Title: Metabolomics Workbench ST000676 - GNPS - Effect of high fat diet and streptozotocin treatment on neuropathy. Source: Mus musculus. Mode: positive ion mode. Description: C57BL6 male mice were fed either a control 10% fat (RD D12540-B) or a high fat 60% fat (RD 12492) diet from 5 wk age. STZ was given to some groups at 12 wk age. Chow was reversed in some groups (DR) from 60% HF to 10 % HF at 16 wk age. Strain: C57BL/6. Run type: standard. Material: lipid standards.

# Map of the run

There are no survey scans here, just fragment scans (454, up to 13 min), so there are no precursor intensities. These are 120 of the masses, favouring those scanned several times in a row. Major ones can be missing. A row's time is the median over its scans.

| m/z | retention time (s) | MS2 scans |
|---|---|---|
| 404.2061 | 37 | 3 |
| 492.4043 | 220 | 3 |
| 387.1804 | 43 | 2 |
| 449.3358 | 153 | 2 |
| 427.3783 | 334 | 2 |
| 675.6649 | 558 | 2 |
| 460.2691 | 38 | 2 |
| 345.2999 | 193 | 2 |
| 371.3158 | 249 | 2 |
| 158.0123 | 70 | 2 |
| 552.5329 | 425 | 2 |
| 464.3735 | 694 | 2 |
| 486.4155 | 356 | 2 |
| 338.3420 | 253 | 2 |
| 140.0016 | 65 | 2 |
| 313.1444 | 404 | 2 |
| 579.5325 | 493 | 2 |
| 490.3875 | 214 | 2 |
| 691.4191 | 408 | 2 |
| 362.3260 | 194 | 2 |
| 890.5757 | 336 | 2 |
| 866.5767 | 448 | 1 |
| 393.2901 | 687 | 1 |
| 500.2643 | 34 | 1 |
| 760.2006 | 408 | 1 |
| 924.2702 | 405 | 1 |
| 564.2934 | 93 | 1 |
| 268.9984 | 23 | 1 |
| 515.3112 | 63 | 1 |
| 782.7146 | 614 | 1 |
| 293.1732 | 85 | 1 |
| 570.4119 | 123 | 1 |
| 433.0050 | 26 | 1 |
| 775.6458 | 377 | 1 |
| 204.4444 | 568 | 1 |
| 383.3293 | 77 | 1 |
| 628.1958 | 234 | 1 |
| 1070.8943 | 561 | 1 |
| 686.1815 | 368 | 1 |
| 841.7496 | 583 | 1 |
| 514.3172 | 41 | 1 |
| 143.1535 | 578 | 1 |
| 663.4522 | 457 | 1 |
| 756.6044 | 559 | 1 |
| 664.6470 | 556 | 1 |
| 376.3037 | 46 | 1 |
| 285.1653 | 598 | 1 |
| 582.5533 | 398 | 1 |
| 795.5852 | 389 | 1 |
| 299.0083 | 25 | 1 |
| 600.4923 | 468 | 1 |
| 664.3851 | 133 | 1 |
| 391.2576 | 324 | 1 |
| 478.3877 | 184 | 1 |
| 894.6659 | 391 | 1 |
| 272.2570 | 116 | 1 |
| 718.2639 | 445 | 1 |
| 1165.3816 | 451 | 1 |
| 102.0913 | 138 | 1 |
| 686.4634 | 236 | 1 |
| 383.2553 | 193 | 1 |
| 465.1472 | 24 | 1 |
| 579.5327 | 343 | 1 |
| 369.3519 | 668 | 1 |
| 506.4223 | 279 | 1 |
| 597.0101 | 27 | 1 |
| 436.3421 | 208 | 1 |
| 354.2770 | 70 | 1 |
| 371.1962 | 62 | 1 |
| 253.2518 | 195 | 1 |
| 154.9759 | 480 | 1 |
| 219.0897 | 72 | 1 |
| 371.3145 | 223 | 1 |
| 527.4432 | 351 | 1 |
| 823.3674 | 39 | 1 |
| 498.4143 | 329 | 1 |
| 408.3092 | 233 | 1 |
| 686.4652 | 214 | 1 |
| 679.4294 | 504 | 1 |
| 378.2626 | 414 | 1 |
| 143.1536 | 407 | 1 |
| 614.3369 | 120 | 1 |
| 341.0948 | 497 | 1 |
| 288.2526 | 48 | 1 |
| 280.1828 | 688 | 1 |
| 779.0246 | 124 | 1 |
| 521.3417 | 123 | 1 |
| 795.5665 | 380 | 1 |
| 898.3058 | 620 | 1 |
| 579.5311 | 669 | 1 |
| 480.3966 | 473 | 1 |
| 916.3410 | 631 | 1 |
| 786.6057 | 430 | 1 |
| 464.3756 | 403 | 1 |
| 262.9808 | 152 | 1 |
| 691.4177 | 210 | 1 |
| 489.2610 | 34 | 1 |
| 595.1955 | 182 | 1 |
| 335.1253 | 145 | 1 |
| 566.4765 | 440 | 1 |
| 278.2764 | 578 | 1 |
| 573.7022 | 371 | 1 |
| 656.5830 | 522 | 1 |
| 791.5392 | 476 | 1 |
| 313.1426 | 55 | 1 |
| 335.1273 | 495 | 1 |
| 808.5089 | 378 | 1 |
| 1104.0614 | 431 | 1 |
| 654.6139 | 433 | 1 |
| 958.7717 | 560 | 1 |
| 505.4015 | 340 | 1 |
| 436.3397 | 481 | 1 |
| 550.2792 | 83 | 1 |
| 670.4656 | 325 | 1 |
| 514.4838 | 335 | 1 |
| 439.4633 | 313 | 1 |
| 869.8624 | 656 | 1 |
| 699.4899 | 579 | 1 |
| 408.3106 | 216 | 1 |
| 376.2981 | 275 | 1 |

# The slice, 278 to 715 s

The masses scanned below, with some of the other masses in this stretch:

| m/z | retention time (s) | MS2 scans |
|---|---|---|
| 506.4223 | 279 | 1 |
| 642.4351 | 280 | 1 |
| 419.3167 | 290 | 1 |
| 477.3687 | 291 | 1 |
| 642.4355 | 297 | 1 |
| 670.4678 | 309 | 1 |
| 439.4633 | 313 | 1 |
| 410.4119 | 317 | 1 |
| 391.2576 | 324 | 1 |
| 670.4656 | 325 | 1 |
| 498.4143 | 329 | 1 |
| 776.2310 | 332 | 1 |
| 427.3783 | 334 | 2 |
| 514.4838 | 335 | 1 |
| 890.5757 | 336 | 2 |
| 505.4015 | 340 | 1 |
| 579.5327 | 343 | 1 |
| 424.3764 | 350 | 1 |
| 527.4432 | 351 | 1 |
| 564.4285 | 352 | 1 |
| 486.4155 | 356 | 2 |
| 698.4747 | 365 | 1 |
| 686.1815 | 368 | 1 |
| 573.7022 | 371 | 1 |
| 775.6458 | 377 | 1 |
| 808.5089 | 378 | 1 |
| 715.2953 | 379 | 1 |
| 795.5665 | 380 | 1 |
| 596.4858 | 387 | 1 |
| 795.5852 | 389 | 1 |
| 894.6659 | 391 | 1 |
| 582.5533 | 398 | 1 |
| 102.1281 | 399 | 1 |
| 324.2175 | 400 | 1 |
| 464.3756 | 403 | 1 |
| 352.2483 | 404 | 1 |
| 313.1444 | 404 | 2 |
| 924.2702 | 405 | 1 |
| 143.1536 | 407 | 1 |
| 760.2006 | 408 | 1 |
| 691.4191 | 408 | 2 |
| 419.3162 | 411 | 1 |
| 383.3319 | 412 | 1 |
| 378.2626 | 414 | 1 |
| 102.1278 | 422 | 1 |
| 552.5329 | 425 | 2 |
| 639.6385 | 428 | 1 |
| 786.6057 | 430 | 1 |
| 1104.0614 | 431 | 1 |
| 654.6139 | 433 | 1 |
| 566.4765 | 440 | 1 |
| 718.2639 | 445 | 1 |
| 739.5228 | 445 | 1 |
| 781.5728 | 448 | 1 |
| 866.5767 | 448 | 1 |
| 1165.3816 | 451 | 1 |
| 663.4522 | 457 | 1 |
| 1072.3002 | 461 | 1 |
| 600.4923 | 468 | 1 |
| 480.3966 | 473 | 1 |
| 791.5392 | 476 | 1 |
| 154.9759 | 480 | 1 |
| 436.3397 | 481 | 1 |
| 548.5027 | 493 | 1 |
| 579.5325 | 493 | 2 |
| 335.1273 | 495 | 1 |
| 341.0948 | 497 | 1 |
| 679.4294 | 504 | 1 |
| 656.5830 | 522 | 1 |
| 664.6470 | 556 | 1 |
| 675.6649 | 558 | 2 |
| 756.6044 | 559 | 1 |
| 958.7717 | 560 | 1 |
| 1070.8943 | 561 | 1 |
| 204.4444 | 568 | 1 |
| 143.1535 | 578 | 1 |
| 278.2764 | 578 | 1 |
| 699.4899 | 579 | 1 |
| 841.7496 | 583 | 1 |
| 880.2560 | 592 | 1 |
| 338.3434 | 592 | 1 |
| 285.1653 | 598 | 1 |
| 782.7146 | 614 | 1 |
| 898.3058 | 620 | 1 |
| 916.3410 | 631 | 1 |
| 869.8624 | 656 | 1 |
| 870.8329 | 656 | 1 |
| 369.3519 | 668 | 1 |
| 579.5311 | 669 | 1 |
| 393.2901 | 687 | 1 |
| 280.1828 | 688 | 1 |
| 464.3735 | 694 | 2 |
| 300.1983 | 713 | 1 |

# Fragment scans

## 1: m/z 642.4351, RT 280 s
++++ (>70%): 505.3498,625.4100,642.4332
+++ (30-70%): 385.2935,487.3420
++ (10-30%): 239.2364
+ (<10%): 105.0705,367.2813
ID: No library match. Ranked ion formulas (unconfirmed): C38H60NO7+, score 0.62; C33H60N3O9+, score 0.19. Under C38H60NO7+: assigned product ions: 625.4100 C38H57O7+, 505.3498 C30H49O6+, 487.3420 C30H47O5+, 385.2935 C22H41O5+, 367.2813 C22H39O4+, 239.2364 C16H31O+, 105.0705 C8H9+. Mass differences fit NH3 to 625.4100.

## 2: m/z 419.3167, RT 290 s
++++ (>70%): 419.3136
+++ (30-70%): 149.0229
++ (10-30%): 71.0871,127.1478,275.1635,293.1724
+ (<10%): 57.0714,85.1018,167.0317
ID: Likely Diisononyl phthalate, CC(C)CCCCCCOC(=O)c1ccccc1C(=O)OCCCCCCC(C)C or a close isomer (C26H42O4, [M+H]+). Estimated probability 0.76. Likely class: Benzene and substituted derivatives.
Annotated peaks: 419.3136 C26H43O4+ precursor | 293.1724 C17H25O4+ (loss of C9H18) | 275.1635 C17H23O3+ (loss of C9H20O) | 149.0229 C8H5O3+ | 127.1478 C9H19+ | 85.1018 C6H13+ | 71.0871 C5H11+ | 57.0714 C4H9+

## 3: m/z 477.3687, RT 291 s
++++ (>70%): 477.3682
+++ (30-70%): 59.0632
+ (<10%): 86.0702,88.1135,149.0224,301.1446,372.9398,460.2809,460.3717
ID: Ion formula probably C28H49N2O4+. Another ion of the same compound would help confirm this.

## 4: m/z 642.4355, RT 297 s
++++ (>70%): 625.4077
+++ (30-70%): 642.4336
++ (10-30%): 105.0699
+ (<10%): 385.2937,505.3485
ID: Ion formula probably C38H60NO7+. Estimated probability 0.51.
Candidates for C38H56O7 [M+NH4]+, with the chance of each: CCCCCCCCCCCCCCCC(=O)OCC(O)C1OC(c2ccc(C)cc2)OC2COC(c3ccc(C)cc3)OC21 (in silico): 10% | other: 90%
Annotated peaks: 642.4336 C38H60NO7+ precursor | 625.4077 C38H57O7+ (loss of NH3) | 505.3485 C30H49O6+ (loss of C8H11NO) | 385.2937 C22H41O5+ | 105.0699 C8H9+

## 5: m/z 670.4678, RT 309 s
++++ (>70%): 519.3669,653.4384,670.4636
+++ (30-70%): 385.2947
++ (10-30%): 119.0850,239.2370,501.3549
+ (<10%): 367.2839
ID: Ion formula probably C40H64NO7+. Estimated probability 0.62.
Annotated peaks: 670.4636 C40H64NO7+ precursor | 653.4384 C40H61O7+ (loss of NH3) | 519.3669 C31H51O6+ (loss of C9H13NO) | 501.3549 C31H49O5+ (loss of C9H15NO2) | 385.2947 C22H41O5+ | 367.2839 C22H39O4+ | 239.2370 C16H31O+ | 119.0850 C9H11+

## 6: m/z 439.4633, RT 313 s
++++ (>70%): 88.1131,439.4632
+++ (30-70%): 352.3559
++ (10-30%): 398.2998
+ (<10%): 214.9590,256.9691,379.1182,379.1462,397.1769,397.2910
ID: Composition C28H59N2O+; not identified further. This scan alone may not settle the call. Estimated probability 0.93.
Annotated peaks: 439.4632 C28H59N2O+ precursor | 352.3559 C23H46NO+ (loss of C5H13N) | 88.1131 C5H14N+

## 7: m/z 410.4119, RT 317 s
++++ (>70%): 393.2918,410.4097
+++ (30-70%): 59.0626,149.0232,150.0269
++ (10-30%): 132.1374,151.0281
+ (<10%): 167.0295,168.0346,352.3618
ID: Composition C25H52N3O+; not identified further. This scan alone may not settle the call. Much of the strong signal is not assigned to this ion.

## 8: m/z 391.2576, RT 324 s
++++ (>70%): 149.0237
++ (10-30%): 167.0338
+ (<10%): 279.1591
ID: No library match. Ranked ion formulas (unconfirmed): C22H35N2O4+, score 0.49.

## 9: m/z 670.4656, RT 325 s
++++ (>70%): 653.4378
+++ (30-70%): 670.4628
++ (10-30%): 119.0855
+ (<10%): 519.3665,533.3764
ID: Ion C40H64NO7+, likely [M+NH4]+ of C40H60O7; structure open. Estimated probability 0.79.
Annotated peaks: 670.4628 C40H64NO7+ precursor | 653.4378 C40H61O7+ (loss of NH3) | 519.3665 C31H51O6+ (loss of C9H13NO) | 119.0855 C9H11+

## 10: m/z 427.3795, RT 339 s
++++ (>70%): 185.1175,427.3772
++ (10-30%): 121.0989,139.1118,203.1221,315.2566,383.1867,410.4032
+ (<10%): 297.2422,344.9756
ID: Ion C26H51O4+, likely [M+H]+ of C26H50O4; structure open. This scan alone may not settle the call. Estimated probability 0.87.
Annotated peaks: 427.3772 C26H51O4+ precursor | 297.2422 C18H33O3+ (loss of C8H18O) | 185.1175 C10H17O3+ | 139.1118 C9H15O+

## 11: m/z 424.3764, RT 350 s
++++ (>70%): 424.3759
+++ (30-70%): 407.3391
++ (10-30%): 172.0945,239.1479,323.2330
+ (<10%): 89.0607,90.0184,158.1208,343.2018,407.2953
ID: Ion formula probably C26H50NO3+. This scan alone may not settle the call.

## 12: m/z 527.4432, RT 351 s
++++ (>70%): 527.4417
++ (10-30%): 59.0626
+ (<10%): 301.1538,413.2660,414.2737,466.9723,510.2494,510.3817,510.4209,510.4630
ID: Ion formula probably C30H59N2O5+. Another ion of the same compound would help confirm this.

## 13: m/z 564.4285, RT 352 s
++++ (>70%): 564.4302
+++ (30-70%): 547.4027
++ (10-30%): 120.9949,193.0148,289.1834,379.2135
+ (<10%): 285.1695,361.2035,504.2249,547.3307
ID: [M+NH4]+ of C30H58O6S; a weak lead is Propanoic acid, 3,3'-sulfonylbis-, didodecyl ester, CCCCCCCCCCCCOC(=O)CCS(=O)(=O)CCC(=O)OCCCCCCCCCCCC or something close to it. Estimated probability 0.60.
Annotated peaks: 564.4302 C30H62NO6S+ precursor | 547.4027 C30H59O6S+ (loss of NH3) | 379.2135 C18H35O6S+ (loss of C12H27N) | 289.1834 C15H29O3S+ | 120.9949 C3H5O3S+

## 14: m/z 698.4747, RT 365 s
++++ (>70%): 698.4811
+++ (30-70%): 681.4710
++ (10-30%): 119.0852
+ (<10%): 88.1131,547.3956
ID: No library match. Ranked ion formulas (unconfirmed): C38H69NO8P+, score 0.29. Small ions: 88.1131 C5H14N+.

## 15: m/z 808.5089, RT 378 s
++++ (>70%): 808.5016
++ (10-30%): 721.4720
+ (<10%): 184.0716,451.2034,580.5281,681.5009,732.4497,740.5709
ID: Ion formula probably C44H75NO10P+. This scan alone may not settle the call.

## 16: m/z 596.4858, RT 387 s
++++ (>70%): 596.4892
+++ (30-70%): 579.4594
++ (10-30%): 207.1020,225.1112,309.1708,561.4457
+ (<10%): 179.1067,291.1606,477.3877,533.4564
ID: Ion formula probably C35H66NO6+. Estimated probability 0.66.
Annotated peaks: 596.4892 C35H66NO6+ precursor | 579.4594 C35H63O6+ (loss of NH3) | 561.4457 C35H61O5+ (loss of H2O + NH3) | 533.4564 C34H61O4+ (loss of CH5NO2) | 309.1708 C17H25O5+ | 291.1606 C17H23O4+ | 225.1112 C12H17O4+ | 207.1020 C12H15O3+ | 179.1067 C11H15O2+

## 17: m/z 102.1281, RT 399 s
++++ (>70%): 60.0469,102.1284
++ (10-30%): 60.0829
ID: Ion formula probably C6H16N+.

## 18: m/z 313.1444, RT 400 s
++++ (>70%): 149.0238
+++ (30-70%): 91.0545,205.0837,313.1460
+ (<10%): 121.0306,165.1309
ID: Likely Benzyl butyl phthalate, CCCCOC(=O)c1ccccc1C(=O)OCc1ccccc1 or a close isomer (C19H20O4, [M+H]+). Estimated probability 0.72. Likely class: Benzene and substituted derivatives.
Annotated peaks: 313.1460 C19H21O4+ precursor | 205.0837 C12H13O3+ (loss of C7H8O) | 149.0238 C8H5O3+ (loss of C11H16O) | 91.0545 C7H7+

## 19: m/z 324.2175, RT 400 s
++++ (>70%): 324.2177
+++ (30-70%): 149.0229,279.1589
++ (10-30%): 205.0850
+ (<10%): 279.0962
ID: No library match. Ranked ion formulas (unconfirmed): C18H30NO4+, score 0.18. Mass differences fit C2H7N to 279.1589.

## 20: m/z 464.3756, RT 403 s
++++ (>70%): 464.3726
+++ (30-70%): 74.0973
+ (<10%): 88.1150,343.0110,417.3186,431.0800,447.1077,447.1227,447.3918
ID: Ion formula probably C28H50NO4+. Estimated probability 0.76. Likely class: Steroids and steroid derivatives.
Annotated peaks: 464.3726 C28H50NO4+ precursor | 74.0973 C4H12N+

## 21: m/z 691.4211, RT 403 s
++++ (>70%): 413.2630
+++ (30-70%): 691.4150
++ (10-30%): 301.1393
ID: Ion formula probably C40H60NaO8+. This scan alone may not settle the call. Estimated probability 0.90.
Annotated peaks: 691.4150 C40H60NaO8+ precursor | 413.2630 C24H38NaO4+ | 301.1393 C16H22NaO4+

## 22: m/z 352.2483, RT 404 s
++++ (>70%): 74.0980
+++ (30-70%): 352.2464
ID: Composition C20H34NO4+; not identified further. This scan alone may not settle the call. Estimated probability 0.93.
Annotated peaks: 352.2464 C20H34NO4+ precursor | 74.0980 C4H12N+

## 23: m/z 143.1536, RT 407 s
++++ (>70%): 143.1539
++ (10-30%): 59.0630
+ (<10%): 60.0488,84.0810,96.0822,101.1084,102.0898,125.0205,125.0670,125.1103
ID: Ion C8H19N2+, likely [M+H]+ of C8H18N2; structure open.

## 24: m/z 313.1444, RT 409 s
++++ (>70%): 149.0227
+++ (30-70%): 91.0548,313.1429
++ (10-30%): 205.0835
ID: Likely Benzyl butyl phthalate, CCCCOC(=O)c1ccccc1C(=O)OCc1ccccc1 or a close isomer (C19H20O4, [M+H]+). Estimated probability 0.72. Likely class: Benzene and substituted derivatives.
Annotated peaks: 313.1429 C19H21O4+ precursor | 205.0835 C12H13O3+ (loss of C7H8O) | 149.0227 C8H5O3+ (loss of C11H16O) | 91.0548 C7H7+

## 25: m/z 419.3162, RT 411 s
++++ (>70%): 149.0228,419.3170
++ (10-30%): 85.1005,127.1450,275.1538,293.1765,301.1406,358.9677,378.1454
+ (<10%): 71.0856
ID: Ion C26H43O4+, likely [M+H]+ of C26H42O4; structure open. Estimated probability 0.75. Likely class: Benzene and substituted derivatives.
Candidates for C26H42O4 [M+H]+, with the chance of each: Diisononyl phthalate, CC(C)CCCCCCOC(=O)c1ccccc1C(=O)OCCCCCCC(C)C: 11% | bis(3,4,4-trimethylhexyl) benzene-1,2-dicarboxylate, CCC(C)(C)C(C)CCOC(=O)c1ccccc1C(=O)OCCC(C)C(C)(C)CC: 8% | bis(4,5-dimethylheptyl) benzene-1,2-dicarboxylate, CCC(C)C(C)CCCOC(=O)c1ccccc1C(=O)OCCCC(C)C(C)CC: 6% | bis(5-ethylheptyl) benzene-1,2-dicarboxylate, CCC(CC)CCCCOC(=O)c1ccccc1C(=O)OCCCCC(CC)CC: 5% | CCCCC(C)CCCOC(=O)c1ccccc1C(=O)OCCCCCCC(C)C: 5% | other: 65%
Annotated peaks: 419.3170 C26H43O4+ precursor | 293.1765 C17H25O4+ (loss of C9H18) | 149.0228 C8H5O3+ | 85.1005 C6H13+ | 71.0856 C5H11+

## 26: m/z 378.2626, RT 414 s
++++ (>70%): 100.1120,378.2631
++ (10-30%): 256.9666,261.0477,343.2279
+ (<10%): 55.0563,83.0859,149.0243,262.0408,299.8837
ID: Ion C22H36NO4+, likely [M+H]+ of C22H35NO4; structure open. This scan alone may not settle the call. Estimated probability 0.78.
Candidates for C22H35NO4 [M+H]+, with the chance of each: CCCCCCCCOC(=O)c1ccccc1C(=O)OCCN(CC)CC: 12% | other: 88%
Annotated peaks: 378.2631 C22H36NO4+ precursor | 343.2279 C22H31O3+ (loss of H2O + NH3) | 149.0243 C8H5O3+ | 100.1120 C6H14N+ | 83.0859 C6H11+

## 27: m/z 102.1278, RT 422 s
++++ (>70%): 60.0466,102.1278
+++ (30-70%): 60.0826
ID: Ion formula probably C6H16N+.

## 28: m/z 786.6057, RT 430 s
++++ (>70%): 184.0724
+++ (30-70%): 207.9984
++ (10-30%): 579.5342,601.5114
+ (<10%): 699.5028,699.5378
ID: Ion formula probably C44H85NO8P+. This scan alone may not settle the call. Estimated probability 0.72.
Annotated peaks: 699.5378 C40H76O7P+ (loss of C4H9NO) | 579.5342 C37H71O4+ | 207.9984 C5H7NO6P+ | 184.0724 C5H15NO4P+

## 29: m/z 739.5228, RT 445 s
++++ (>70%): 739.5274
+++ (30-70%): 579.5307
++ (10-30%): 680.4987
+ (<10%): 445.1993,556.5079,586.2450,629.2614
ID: Ion formula probably C40H77NaO8P+. Another ion of the same compound would help confirm this. Estimated probability 0.61.
Annotated peaks: 739.5274 C40H77NaO8P+ precursor | 445.1993 C19H35NaO8P+

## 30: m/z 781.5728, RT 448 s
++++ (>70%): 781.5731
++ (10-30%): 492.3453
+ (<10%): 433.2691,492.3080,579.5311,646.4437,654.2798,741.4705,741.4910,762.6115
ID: Ion formula probably C43H83NaO8P+. Another ion of the same compound would help confirm this.

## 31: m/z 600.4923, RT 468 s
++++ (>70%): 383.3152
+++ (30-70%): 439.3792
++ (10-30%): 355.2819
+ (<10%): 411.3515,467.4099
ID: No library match. Ranked ion formulas (unconfirmed): C38H66NO4+, score 0.13.

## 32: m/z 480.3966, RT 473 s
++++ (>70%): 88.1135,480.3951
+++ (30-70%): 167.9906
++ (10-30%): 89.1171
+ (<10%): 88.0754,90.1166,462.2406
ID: Ion formula probably C29H52NO4+. The selected precursor is its M+2 isotope peak. Estimated probability 0.61.

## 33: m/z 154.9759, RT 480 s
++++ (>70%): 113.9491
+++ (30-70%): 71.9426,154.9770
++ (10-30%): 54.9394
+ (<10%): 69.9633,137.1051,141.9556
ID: Likely inorganic or metal-containing ion. Estimated probability 0.80.

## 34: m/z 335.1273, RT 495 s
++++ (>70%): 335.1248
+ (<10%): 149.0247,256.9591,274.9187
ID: Composition C19H20NaO4+; not identified further. Another ion of the same compound would help confirm this.

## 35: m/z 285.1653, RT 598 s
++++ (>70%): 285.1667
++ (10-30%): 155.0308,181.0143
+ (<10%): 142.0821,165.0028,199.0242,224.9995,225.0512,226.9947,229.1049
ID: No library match. No confident formula. Mass differences fit C4H8 to 229.1049.

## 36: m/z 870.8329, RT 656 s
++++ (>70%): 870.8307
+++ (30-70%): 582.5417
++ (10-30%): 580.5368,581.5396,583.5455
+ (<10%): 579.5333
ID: Ion formula probably C57H108NO4+. Another ion of the same compound would help confirm this. Estimated probability 0.55.
Annotated peaks: 870.8307 C57H108NO4+ precursor | 583.5455 C40H71O2+ | 582.5417 C36H72NO4+ | 579.5333 C37H71O4+

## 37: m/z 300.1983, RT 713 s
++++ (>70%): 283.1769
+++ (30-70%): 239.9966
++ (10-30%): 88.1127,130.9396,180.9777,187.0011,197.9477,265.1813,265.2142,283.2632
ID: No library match. No confident formula. Small ions: 88.1127 C5H14N+.

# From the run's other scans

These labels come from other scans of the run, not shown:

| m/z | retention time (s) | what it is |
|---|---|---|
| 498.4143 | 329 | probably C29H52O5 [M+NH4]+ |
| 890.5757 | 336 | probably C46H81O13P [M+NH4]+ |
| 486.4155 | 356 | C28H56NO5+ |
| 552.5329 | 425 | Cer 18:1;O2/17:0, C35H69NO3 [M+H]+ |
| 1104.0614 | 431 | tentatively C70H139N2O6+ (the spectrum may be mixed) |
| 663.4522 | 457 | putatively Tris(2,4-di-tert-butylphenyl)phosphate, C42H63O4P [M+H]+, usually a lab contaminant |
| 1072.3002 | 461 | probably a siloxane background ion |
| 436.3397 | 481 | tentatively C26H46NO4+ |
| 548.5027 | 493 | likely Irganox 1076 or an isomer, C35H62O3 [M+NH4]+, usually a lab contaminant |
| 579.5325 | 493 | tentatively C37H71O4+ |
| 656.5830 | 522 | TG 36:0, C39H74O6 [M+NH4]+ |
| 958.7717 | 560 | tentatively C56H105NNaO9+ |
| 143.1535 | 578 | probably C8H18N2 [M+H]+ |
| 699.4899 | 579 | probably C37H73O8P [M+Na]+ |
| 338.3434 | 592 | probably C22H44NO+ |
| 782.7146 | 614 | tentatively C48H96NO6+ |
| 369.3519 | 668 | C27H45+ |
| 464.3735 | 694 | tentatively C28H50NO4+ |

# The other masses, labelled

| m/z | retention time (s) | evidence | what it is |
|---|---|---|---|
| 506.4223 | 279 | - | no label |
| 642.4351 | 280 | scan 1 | no label |
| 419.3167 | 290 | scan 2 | likely Diisononyl phthalate or an isomer, C26H42O4 [M+H]+, usually a lab contaminant |
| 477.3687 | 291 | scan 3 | tentatively C28H49N2O4+ |
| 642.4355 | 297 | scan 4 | tentatively C38H60NO7+ |
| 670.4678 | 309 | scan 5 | tentatively C40H64NO7+ |
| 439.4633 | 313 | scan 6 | probably C28H59N2O+ |
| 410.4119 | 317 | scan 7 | probably C25H52N3O+ (the spectrum may be mixed) |
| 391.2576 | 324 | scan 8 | no label |
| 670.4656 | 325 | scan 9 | probably C40H60O7 [M+NH4]+ |
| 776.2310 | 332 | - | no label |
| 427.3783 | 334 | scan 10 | probably C26H50O4 [M+H]+ |
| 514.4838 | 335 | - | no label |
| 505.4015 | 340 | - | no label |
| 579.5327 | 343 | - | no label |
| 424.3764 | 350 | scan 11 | tentatively C26H50NO3+ |
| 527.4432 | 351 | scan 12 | tentatively C30H59N2O5+ |
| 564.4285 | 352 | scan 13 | tentatively Propanoic acid, 3,3'-sulfonylbis-, didodecyl ester or an isomer, C30H58O6S [M+NH4]+, usually a lab contaminant |
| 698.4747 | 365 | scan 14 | no label |
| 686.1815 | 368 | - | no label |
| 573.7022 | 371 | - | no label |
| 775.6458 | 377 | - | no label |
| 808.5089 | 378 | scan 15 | tentatively C44H75NO10P+ |
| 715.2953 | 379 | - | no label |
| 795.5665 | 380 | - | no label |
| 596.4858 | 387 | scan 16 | tentatively C35H66NO6+ |
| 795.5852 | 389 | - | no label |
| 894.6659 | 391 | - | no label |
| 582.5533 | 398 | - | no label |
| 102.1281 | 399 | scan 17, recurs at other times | tentatively C6H16N+ (perhaps background, or a peak's tail) |
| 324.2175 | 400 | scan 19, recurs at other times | no label (perhaps background, or a peak's tail) |
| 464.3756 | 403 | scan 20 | tentatively C28H50NO4+ |
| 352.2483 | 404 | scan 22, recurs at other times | probably C20H34NO4+ (perhaps background, or a peak's tail) |
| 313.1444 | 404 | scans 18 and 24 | likely Benzyl butyl phthalate or an isomer, C19H20O4 [M+H]+, usually a lab contaminant |
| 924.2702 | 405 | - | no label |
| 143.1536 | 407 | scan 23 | probably C8H18N2 [M+H]+ |
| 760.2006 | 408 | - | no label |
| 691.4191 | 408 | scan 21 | tentatively C40H60NaO8+ |
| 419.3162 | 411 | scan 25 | probably C26H42O4 [M+H]+ |
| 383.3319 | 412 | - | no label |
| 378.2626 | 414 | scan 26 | probably C22H35NO4 [M+H]+ |
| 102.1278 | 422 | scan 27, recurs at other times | tentatively C6H16N+ (perhaps background, or a peak's tail) |
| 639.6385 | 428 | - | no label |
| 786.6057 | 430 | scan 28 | tentatively C44H85NO8P+ |
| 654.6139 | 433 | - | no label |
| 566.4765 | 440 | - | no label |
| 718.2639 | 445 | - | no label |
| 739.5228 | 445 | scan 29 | tentatively C40H77NaO8P+ |
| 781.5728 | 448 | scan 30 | tentatively C43H83NaO8P+ |
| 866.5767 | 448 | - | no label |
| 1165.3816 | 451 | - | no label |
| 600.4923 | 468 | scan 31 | no label |
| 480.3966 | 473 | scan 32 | perhaps an isotope peak of C29H52NO4+ |
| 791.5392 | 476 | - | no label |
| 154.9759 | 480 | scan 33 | probably an inorganic or metal-containing ion |
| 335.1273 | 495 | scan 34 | probably C19H20NaO4+ |
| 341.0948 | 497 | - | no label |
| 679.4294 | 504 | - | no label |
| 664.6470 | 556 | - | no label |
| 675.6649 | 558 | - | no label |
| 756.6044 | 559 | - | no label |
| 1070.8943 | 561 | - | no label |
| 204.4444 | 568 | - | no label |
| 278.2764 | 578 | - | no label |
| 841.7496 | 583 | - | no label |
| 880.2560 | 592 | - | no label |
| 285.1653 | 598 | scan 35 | no label |
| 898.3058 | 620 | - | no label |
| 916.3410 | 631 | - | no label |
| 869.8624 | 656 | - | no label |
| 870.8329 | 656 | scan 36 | tentatively C57H108NO4+ |
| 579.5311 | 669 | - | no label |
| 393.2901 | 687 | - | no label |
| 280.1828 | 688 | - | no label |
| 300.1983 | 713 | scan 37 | no label |